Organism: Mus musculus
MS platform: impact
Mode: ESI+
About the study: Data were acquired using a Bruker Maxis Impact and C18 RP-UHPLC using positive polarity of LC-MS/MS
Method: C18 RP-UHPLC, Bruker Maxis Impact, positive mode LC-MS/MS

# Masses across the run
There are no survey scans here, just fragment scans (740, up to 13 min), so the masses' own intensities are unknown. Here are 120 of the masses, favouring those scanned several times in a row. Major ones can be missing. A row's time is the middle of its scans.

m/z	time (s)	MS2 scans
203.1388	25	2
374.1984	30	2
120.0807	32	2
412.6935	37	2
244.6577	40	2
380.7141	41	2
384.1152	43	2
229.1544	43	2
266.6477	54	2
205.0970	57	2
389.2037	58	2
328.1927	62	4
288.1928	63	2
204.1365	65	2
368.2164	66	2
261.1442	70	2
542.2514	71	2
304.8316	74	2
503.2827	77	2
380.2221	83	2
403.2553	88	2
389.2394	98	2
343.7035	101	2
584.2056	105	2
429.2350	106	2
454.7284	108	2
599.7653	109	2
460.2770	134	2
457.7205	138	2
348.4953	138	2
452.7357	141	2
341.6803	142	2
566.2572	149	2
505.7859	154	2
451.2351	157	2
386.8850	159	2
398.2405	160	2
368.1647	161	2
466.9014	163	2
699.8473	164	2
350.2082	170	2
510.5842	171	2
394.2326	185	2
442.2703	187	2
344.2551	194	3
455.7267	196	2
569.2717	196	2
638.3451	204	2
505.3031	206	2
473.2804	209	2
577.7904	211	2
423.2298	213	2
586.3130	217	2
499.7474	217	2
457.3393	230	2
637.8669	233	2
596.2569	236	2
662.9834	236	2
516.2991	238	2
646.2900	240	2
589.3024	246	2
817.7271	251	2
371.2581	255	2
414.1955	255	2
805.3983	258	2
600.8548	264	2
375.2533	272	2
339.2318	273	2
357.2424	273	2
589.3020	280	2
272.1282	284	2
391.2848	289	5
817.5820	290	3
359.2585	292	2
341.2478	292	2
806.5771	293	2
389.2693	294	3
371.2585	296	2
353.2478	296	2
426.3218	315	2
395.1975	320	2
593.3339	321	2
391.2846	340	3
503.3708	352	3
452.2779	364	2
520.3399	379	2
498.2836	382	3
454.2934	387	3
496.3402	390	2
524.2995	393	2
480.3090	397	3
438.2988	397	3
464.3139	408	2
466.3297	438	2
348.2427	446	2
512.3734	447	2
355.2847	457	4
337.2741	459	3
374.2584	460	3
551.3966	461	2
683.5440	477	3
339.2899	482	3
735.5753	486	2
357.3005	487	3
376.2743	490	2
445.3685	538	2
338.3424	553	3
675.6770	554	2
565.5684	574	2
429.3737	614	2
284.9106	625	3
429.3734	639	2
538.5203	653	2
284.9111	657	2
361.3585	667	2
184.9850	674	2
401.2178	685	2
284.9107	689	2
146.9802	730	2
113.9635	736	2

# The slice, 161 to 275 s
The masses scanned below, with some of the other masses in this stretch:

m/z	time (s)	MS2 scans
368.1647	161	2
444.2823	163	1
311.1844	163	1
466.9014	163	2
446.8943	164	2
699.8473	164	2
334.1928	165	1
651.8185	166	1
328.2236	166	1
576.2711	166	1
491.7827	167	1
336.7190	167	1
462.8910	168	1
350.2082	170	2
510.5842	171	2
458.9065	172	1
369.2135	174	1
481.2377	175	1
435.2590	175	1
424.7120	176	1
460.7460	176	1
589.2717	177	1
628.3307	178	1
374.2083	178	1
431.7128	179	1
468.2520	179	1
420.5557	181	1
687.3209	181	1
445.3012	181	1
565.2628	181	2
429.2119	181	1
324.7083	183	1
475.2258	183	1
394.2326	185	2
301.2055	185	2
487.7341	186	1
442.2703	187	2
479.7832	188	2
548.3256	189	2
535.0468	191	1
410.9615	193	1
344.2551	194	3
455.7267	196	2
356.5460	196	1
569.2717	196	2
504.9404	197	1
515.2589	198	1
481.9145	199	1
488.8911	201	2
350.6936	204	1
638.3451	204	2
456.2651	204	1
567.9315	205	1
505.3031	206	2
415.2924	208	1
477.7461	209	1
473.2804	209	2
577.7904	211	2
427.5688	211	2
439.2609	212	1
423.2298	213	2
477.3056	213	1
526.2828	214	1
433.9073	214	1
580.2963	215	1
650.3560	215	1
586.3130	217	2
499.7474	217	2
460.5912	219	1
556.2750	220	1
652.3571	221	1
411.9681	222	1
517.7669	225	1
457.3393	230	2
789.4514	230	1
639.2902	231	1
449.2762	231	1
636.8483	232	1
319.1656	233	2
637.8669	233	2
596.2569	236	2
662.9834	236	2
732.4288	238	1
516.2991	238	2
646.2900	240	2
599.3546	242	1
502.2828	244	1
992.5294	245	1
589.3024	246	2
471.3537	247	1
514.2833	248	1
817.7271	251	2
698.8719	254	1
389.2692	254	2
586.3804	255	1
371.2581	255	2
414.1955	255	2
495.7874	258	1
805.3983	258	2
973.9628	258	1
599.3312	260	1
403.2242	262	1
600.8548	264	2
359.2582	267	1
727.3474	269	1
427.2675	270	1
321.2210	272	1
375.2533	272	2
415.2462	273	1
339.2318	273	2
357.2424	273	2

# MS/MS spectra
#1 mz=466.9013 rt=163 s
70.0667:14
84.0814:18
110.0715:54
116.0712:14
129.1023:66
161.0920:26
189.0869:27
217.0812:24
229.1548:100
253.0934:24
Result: By mass alone: 161.0920 C6H13N2O3+, 116.0712 C5H10NO2+, 110.0715 C5H8N3+. Possible markers: 110.0715 (histidine immonium).

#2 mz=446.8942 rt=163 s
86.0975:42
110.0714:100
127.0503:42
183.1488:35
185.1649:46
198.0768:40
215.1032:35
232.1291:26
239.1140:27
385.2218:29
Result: By mass alone: 127.0503 C5H7N2O2+, 110.0714 C5H8N3+. Possible markers: 110.0714 (histidine immonium).

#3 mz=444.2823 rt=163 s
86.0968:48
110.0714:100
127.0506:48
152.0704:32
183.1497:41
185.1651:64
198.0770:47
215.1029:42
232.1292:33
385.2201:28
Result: Likely formula C20H37N5O6 ([M+H]+, ion C20H38N5O6+). Likely class: Polypeptides. This scan alone may not settle the call.
Annotated peaks:
  m/z 385.2201 C18H31N3O6+•
  m/z 232.1292 C9H18N3O4+
  m/z 215.1029 C9H15N2O4+
  m/z 185.1651 C10H21N2O+
  m/z 183.1497 C10H19N2O+
  m/z 152.0704 C8H10NO2+
  m/z 127.0506 C5H7N2O2+
  m/z 110.0714 C5H8N3+
  m/z 86.0968 C5H12N+

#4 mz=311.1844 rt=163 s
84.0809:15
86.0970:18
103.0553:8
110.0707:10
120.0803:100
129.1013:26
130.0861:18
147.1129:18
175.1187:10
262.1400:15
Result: By mass alone: 147.1129 C6H15N2O2+, 130.0861 C6H12NO2+, 110.0707 C5H8N3+, 86.0970 C5H12N+, 84.0809 C5H10N+. Possible markers: 86.0970 (leucine or isoleucine immonium).

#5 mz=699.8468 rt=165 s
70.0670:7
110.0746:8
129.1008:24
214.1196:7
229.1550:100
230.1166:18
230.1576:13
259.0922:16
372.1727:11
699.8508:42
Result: Not annotated.

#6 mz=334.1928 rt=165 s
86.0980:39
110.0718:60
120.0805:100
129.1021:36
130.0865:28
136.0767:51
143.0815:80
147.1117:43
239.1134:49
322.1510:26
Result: By mass alone: 130.0865 C6H12NO2+.

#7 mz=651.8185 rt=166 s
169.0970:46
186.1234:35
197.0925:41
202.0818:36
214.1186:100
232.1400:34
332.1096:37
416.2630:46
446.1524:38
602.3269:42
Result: By mass alone: 169.0970 C8H13N2O2+.

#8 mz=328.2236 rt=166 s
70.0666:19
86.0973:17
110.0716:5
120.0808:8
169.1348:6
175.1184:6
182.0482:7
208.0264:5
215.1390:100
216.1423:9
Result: Likely formula C16H29N3O4 ([M+H]+, ion C16H30N3O4+). This scan alone may not settle the call.
Annotated peaks:
  m/z 215.1390 C10H19N2O3+ (C6H11NO lost)
  m/z 110.0716 C5H8N3+
  m/z 86.0973 C5H12N+
Structure candidates for C16H29N3O4 [M+H]+, most likely first:
  Pro-Val-Ile, CCC(C)C(NC(=O)C(NC(=O)C1CCCN1)C(C)C)C(=O)O 0.18
  something else 0.82

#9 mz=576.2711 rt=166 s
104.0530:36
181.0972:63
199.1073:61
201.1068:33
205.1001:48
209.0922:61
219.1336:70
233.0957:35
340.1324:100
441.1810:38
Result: Unassigned.

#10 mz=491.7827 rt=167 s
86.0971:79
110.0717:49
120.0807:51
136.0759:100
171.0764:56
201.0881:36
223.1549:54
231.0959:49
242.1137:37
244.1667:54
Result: By mass alone: 171.0764 C7H11N2O3+, 136.0759 C8H10NO+, 86.0971 C5H12N+. Possible markers: 136.0759 (tyrosine immonium), 86.0971 (leucine or isoleucine immonium).

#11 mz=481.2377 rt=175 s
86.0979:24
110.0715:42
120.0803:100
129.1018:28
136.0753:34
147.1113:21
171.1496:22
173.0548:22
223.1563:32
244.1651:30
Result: By mass alone: 171.1496 C9H19N2O+, 110.0715 C5H8N3+. Possible markers: 110.0715 (histidine immonium).

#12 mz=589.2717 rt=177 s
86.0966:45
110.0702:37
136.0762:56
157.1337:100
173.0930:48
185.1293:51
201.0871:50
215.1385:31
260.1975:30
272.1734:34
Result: By mass alone: 157.1337 C8H17N2O+, 136.0762 C8H10NO+, 86.0966 C5H12N+. Possible markers: 136.0762 (tyrosine immonium), 86.0966 (leucine or isoleucine immonium).

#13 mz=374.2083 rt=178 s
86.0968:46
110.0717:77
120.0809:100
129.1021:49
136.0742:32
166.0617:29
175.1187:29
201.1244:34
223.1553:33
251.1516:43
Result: Tentative composition C20H28N3O4+. This ion alone may not settle the call.
Annotated peaks:
  m/z 251.1516 C14H21NO3+•
  m/z 166.0617 C7H8N3O2+
  m/z 110.0717 C5H8N3+
  m/z 86.0968 C5H12N+

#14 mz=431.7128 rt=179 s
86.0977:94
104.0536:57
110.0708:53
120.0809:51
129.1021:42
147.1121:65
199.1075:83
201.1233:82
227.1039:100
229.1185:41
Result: By mass alone: 110.0708 C5H8N3+. Possible markers: 110.0708 (histidine immonium).

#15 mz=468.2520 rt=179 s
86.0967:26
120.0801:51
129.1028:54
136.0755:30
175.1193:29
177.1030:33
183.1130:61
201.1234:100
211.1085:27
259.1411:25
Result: By mass alone: 136.0755 C8H10NO+, 86.0967 C5H12N+. Possible markers: 136.0755 (tyrosine immonium), 86.0967 (leucine or isoleucine immonium).

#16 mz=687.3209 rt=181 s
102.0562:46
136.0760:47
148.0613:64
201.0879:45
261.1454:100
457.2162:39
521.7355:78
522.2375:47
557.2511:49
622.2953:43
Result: By mass alone: 136.0760 C8H10NO+. Possible markers: 136.0760 (tyrosine immonium).

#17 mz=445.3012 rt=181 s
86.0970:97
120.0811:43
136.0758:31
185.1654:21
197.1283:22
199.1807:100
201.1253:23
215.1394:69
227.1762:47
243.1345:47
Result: Likely formula C21H40N4O6 ([M+H]+, ion C21H41N4O6+). This scan alone may not settle the call.
Annotated peaks:
  m/z 243.1345 C11H19N2O4+
  m/z 227.1762 C12H23N2O2+
  m/z 215.1394 C10H19N2O3+
  m/z 201.1253 C12H15N3+•
  m/z 199.1807 C11H23N2O+
  m/z 197.1283 C10H17N2O2+
  m/z 185.1654 C10H21N2O+
  m/z 136.0758 C8H10NO+
  m/z 86.0970 C5H12N+

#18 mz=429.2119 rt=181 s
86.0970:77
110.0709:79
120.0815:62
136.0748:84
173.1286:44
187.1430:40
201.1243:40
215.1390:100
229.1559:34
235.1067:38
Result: Tentative composition C20H30N4NaO5+. This ion alone may not settle the call.
Annotated peaks:
  m/z 235.1067 C12H15N2O3+ (C8H15N2NaO2 lost)
  m/z 229.1559 C14H22NaO+
  m/z 215.1390 C10H19N2O3+
  m/z 201.1243 C12H18NaO+
  m/z 173.1286 C8H17N2O2+
  m/z 136.0748 C8H10NO+
  m/z 110.0709 C5H8N3+
  m/z 86.0970 C5H12N+

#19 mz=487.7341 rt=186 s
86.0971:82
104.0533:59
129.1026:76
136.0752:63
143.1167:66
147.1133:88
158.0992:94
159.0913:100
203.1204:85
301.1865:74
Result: By mass alone: 159.0913 C10H11N2+, 147.1133 C6H15N2O2+. Possible markers: 159.0913 (tryptophan immonium).

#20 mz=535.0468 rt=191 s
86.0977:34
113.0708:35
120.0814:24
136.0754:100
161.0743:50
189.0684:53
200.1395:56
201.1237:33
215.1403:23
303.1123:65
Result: By mass alone: 136.0754 C8H10NO+, 113.0708 C5H9N2O+. Possible markers: 136.0754 (tyrosine immonium).

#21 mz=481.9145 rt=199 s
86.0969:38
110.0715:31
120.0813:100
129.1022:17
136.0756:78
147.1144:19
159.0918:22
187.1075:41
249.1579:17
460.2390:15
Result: By mass alone: 159.0918 C10H11N2+, 136.0756 C8H10NO+, 110.0715 C5H8N3+, 86.0969 C5H12N+. Possible markers: 159.0918 (tryptophan immonium), 136.0756 (tyrosine immonium), 110.0715 (histidine immonium).

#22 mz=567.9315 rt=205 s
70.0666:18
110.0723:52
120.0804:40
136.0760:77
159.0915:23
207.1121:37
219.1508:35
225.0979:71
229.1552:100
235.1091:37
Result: By mass alone: 159.0915 C10H11N2+, 136.0760 C8H10NO+. Possible markers: 159.0915 (tryptophan immonium), 136.0760 (tyrosine immonium).

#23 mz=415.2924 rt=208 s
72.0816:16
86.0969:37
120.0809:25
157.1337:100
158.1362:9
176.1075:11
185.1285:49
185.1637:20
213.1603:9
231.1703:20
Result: Likely formula C20H38N4O5 ([M+H]+, ion C20H39N4O5+).
Annotated peaks:
  m/z 231.1703 C11H23N2O3+ (C9H16N2O2 lost)
  m/z 213.1603 C11H21N2O2+
  m/z 185.1285 C9H17N2O2+
  m/z 176.1075 C11H14NO+
  m/z 157.1337 C8H17N2O+
  m/z 86.0969 C5H12N+
  m/z 72.0816 C4H10N+

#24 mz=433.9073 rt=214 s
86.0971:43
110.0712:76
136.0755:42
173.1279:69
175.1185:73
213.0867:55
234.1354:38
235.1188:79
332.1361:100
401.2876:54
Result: By mass alone: 136.0755 C8H10NO+, 110.0712 C5H8N3+. Possible markers: 136.0755 (tyrosine immonium), 110.0712 (histidine immonium).

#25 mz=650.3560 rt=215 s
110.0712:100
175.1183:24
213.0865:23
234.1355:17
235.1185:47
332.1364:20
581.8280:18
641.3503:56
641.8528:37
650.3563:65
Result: By mass alone: 110.0712 C5H8N3+. Possible markers: 110.0712 (histidine immonium).

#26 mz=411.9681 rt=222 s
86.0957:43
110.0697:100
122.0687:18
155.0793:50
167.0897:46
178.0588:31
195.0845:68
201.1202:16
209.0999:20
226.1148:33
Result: Not annotated.

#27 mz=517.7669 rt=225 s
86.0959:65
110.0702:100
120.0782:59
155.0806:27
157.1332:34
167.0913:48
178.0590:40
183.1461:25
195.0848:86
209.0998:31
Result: By mass alone: 86.0959 C5H12N+. Possible markers: 86.0959 (leucine or isoleucine immonium).

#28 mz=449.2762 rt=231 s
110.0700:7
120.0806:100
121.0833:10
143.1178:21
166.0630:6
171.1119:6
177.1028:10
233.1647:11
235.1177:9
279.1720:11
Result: Likely formula C23H36N4O5 ([M+H]+, ion C23H37N4O5+). Likely class: Polypeptides.
Annotated peaks:
  m/z 233.1647 C14H21N2O+
  m/z 177.1028 C10H13N2O+
  m/z 171.1119 C8H15N2O2+
  m/z 143.1178 C7H15N2O+

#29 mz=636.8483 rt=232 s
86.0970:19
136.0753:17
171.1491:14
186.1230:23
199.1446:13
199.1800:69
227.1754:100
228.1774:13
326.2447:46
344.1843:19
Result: By mass alone: 171.1491 C9H19N2O+, 86.0970 C5H12N+. Possible markers: 86.0970 (leucine or isoleucine immonium).

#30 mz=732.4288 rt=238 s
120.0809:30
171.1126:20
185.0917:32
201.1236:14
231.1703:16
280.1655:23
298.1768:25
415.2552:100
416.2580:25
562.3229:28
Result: Likely formula C36H57N7O9 ([M+H]+, ion C36H58N7O9+).
Annotated peaks:
  m/z 562.3229 C28H44N5O7+ (C8H14N2O2 lost)
  m/z 415.2552 C19H35N4O6+
  m/z 280.1655 C14H22N3O3+
  m/z 231.1703 C11H23N2O3+
  m/z 201.1236 C9H17N2O3+
  m/z 185.0917 C8H13N2O3+
  m/z 171.1126 C8H15N2O2+

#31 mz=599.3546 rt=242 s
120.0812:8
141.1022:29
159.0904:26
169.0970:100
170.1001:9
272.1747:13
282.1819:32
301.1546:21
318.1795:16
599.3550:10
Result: Likely formula C31H46N6O6 ([M+H]+, ion C31H47N6O6+). Likely class: Polypeptides.
Annotated peaks:
  m/z 599.3550 C31H47N6O6+ (precursor)
  m/z 301.1546 C17H21N2O3+
  m/z 282.1819 C14H24N3O3+
  m/z 169.0970 C8H13N2O2+
  m/z 141.1022 C7H13N2O+

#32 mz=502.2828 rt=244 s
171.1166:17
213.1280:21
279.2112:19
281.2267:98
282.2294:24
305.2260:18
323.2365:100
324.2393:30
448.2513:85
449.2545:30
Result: C25H43NO7S, [M+H]+, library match (level 2). SMILES CC(CC(=O)NCCS(=O)(=O)O)C1CCC2C3C(O)CC4CC(O)CCC4(C)C3CC(O)C12C Isomers are not excluded.
Annotated peaks:
  m/z 448.2513 C25H38NO4S+ (3 H2O lost)
  m/z 323.2365 C23H31O+
  m/z 305.2260 C23H29+
  m/z 213.1280 C15H17O+
  m/z 171.1166 C13H15+

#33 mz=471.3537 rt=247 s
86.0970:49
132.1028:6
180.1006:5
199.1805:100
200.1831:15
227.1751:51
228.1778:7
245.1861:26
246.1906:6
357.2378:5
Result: Likely formula C24H46N4O5 ([M+H]+, ion C24H47N4O5+).
Annotated peaks:
  m/z 357.2378 C18H33N2O5+ (C6H14N2 lost)
  m/z 245.1861 C12H25N2O3+
  m/z 227.1751 C12H23N2O2+
  m/z 199.1805 C11H23N2O+
  m/z 132.1028 C6H14NO2+
  m/z 86.0970 C5H12N+

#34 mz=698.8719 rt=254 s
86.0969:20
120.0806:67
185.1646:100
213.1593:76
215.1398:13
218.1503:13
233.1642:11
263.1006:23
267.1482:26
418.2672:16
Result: By mass alone: 86.0969 C5H12N+. Possible markers: 86.0969 (leucine or isoleucine immonium).

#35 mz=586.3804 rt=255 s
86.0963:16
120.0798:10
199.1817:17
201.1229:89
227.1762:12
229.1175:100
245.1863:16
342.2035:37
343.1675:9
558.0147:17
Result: Likely formula C28H51N5O8 ([M+H]+, ion C28H52N5O8+).
Annotated peaks:
  m/z 245.1863 C12H25N2O3+
  m/z 229.1175 C10H17N2O4+
  m/z 227.1762 C12H23N2O2+
  m/z 201.1229 C9H17N2O3+
  m/z 86.0963 C5H12N+

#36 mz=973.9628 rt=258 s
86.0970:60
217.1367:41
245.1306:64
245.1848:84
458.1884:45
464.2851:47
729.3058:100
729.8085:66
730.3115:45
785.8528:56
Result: By mass alone: 86.0970 C5H12N+. Possible markers: 86.0970 (leucine or isoleucine immonium).

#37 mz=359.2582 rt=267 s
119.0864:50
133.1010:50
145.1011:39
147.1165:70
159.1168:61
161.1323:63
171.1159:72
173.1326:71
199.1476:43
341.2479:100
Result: [M+H-2H2O]+ of C23H38O5, probably Norcholic acid, CC(CC(=O)O)C1CCC2C3C(O)CC4CC(O)CCC4(C)C3CC(O)C12C. Likely class: Steroids and steroid derivatives.
Annotated peaks:
  m/z 341.2479 C23H33O2+ (H2O lost)
  m/z 199.1476 C15H19+ (C8H16O3 lost)
  m/z 173.1326 C13H17+ (C10H18O3 lost)
  m/z 171.1159 C13H15+ (C10H20O3 lost)
  m/z 161.1323 C12H17+ (C11H18O3 lost)
  m/z 159.1168 C12H15+
  m/z 147.1165 C11H15+
  m/z 145.1011 C11H13+
  m/z 133.1010 C10H13+
  m/z 119.0864 C9H11+
Structure candidates for C23H38O5 [M+H-2H2O]+, most likely first:
  Norcholic acid, CC(CC(=O)O)C1CCC2C3C(O)CC4CC(O)CCC4(C)C3CC(O)C12C 0.74
  Noravicholic acid, CC(CC(=O)O)C1C(O)CC2C3C(O)CC4CC(O)CCC4(C)C3CCC21C 0.05
  something else 0.21

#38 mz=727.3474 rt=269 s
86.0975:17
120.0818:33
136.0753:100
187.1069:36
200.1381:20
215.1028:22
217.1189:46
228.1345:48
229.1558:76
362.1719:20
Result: By mass alone: 136.0753 C8H10NO+. Possible markers: 136.0753 (tyrosine immonium).

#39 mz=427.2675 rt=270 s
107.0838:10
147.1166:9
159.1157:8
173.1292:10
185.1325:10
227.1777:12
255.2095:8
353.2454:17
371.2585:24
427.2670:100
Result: By mass alone: 147.1166 C11H15+.

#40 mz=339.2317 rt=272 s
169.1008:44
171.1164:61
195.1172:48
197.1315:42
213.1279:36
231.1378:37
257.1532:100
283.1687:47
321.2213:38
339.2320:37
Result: The ion is C23H31O2+.
Annotated peaks:
  m/z 339.2320 C23H31O2+ (precursor)
  m/z 321.2213 C23H29O+ (H2O lost)
  m/z 283.1687 C19H23O2+ (C4H8 lost)
  m/z 257.1532 C17H21O2+ (C6H10 lost)
  m/z 231.1378 C15H19O2+ (C8H12 lost)
  m/z 213.1279 C15H17O+ (C8H14O lost)
  m/z 197.1315 C15H17+ (C8H14O2 lost)
  m/z 195.1172 C15H15+ (C8H16O2 lost)
  m/z 171.1164 C13H15+ (C10H16O2 lost)
  m/z 169.1008 C13H13+ (C10H18O2 lost)

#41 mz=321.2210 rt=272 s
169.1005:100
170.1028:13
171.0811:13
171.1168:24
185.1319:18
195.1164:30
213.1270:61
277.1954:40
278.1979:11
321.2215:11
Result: Tentative composition C23H29O+. Possibly formed in the source.
Annotated peaks:
  m/z 321.2215 C23H29O+ (precursor)
  m/z 277.1954 C21H25+ (C2H4O lost)
  m/z 213.1270 C15H17O+ (C8H12 lost)
  m/z 195.1164 C15H15+ (C8H14O lost)
  m/z 185.1319 C14H17+ (C9H12O lost)
  m/z 171.1168 C13H15+ (C10H14O lost)
  m/z 171.0811 C12H11O+ (C11H18 lost)
  m/z 169.1005 C13H13+ (C10H16O lost)

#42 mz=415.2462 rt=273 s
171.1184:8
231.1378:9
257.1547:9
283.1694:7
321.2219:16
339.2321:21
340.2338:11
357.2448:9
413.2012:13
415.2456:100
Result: Likely formula C23H36O5 ([M+Na]+, ion C23H36NaO5+).

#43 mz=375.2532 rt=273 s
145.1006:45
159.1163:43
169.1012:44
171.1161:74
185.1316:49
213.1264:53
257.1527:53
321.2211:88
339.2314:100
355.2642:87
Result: The ion is C23H35O4+. Likely class: Steroids and steroid derivatives.
Annotated peaks:
  m/z 339.2314 C23H31O2+ (2 H2O lost)
  m/z 321.2211 C23H29O+ (3 H2O lost)
  m/z 257.1527 C17H21O2+ (C6H14O2 lost)
  m/z 213.1264 C15H17O+ (C8H18O3 lost)
  m/z 185.1316 C14H17+ (C9H18O4 lost)
  m/z 171.1161 C13H15+
  m/z 169.1012 C13H13+
  m/z 159.1163 C12H15+
  m/z 145.1006 C11H13+
Structure candidates for C23H36O5 [M+H-H2O]+, most likely first:
  CC(CC(=O)O)C1CCC2C3C(O)CC4CC(=O)CCC4(C)C3CC(O)C12C 0.23
  CC(CCC(=O)O)C1CCC2C3C(O)CC4CC(O)CCC4(C)C3CC3OC312 0.13
  something else 0.64

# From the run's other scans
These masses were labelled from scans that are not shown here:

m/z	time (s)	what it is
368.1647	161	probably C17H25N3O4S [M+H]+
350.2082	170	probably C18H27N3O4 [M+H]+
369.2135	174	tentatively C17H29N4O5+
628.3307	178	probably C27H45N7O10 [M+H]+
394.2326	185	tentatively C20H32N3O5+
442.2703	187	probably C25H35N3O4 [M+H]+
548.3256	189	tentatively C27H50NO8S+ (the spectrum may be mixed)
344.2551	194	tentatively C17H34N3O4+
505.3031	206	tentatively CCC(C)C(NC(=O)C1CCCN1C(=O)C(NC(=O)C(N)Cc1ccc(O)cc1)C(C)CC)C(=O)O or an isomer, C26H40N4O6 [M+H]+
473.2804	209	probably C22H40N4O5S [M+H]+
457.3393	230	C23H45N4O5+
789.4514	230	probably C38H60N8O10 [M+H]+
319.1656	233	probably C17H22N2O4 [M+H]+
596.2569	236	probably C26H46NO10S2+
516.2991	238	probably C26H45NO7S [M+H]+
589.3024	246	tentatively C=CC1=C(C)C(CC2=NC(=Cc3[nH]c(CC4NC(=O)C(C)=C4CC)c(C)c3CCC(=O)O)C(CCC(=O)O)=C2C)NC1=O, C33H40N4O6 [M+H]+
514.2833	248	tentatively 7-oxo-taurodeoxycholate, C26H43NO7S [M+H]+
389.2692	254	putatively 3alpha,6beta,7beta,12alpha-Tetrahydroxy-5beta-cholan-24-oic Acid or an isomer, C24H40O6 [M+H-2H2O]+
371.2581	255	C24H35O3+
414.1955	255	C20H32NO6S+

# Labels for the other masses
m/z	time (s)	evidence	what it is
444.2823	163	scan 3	probably C20H37N5O6 [M+H]+
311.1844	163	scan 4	not assigned
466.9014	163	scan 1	not assigned
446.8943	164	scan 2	not assigned
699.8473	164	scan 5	not assigned
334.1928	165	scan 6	not assigned
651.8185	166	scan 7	not assigned
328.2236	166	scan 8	probably C16H29N3O4 [M+H]+
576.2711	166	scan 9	not assigned
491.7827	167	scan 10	not assigned
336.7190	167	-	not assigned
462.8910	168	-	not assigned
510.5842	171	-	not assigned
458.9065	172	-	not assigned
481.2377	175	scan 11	not assigned
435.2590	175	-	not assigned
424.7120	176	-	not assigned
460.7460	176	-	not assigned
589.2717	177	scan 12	not assigned
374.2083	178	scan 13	tentatively C20H28N3O4+
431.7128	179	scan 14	not assigned
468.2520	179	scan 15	not assigned
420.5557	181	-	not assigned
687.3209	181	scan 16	not assigned
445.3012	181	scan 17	probably C21H40N4O6 [M+H]+
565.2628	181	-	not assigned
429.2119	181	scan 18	tentatively C20H30N4NaO5+
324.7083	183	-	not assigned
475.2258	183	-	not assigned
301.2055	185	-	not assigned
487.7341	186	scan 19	not assigned
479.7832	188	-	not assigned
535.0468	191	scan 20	not assigned
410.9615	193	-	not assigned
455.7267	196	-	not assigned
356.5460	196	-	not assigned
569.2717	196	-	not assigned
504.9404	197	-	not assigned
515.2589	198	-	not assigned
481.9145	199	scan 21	not assigned
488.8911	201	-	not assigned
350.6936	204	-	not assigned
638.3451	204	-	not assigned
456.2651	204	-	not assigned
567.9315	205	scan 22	not assigned
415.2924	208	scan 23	probably C20H38N4O5 [M+H]+
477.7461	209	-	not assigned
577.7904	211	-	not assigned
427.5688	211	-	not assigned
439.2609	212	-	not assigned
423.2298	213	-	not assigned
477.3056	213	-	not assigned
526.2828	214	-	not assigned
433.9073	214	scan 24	not assigned
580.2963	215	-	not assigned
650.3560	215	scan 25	not assigned
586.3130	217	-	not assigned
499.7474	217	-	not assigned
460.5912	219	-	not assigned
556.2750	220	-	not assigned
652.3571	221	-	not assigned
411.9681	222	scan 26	not assigned
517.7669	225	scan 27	not assigned
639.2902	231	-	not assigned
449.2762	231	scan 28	probably C23H36N4O5 [M+H]+
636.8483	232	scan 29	not assigned
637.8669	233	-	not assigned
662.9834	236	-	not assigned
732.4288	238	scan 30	probably C36H57N7O9 [M+H]+
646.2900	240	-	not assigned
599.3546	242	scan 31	probably C31H46N6O6 [M+H]+
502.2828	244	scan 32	putatively CC(CC(=O)NCCS(=O)(=O)O)C1CCC2C3C(O)CC4CC(O)CCC4(C)C3CC(O)C12C, C25H43NO7S [M+H]+
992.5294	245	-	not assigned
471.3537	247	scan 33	probably C24H46N4O5 [M+H]+
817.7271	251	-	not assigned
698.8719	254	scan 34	not assigned
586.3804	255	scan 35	probably C28H51N5O8 [M+H]+
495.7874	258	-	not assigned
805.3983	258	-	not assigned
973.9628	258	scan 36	not assigned
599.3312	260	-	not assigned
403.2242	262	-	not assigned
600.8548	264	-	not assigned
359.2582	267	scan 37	likely Norcholic acid, C23H38O5 [M+H-2H2O]+
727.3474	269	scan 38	not assigned
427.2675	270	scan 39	not assigned
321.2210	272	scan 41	tentatively C23H29O+
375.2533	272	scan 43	C23H35O4+
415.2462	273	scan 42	probably C23H36O5 [M+Na]+
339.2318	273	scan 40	C23H31O2+
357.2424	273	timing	probably [M+H-2H2O]+ of the molecule that gives 415.2462 (C23H36O5)

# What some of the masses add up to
- At 273 s, 2 masses probably come from one molecule, C23H36O5: 415.2462 [M+Na]+ and 357.2424 [M+H-2H2O]+.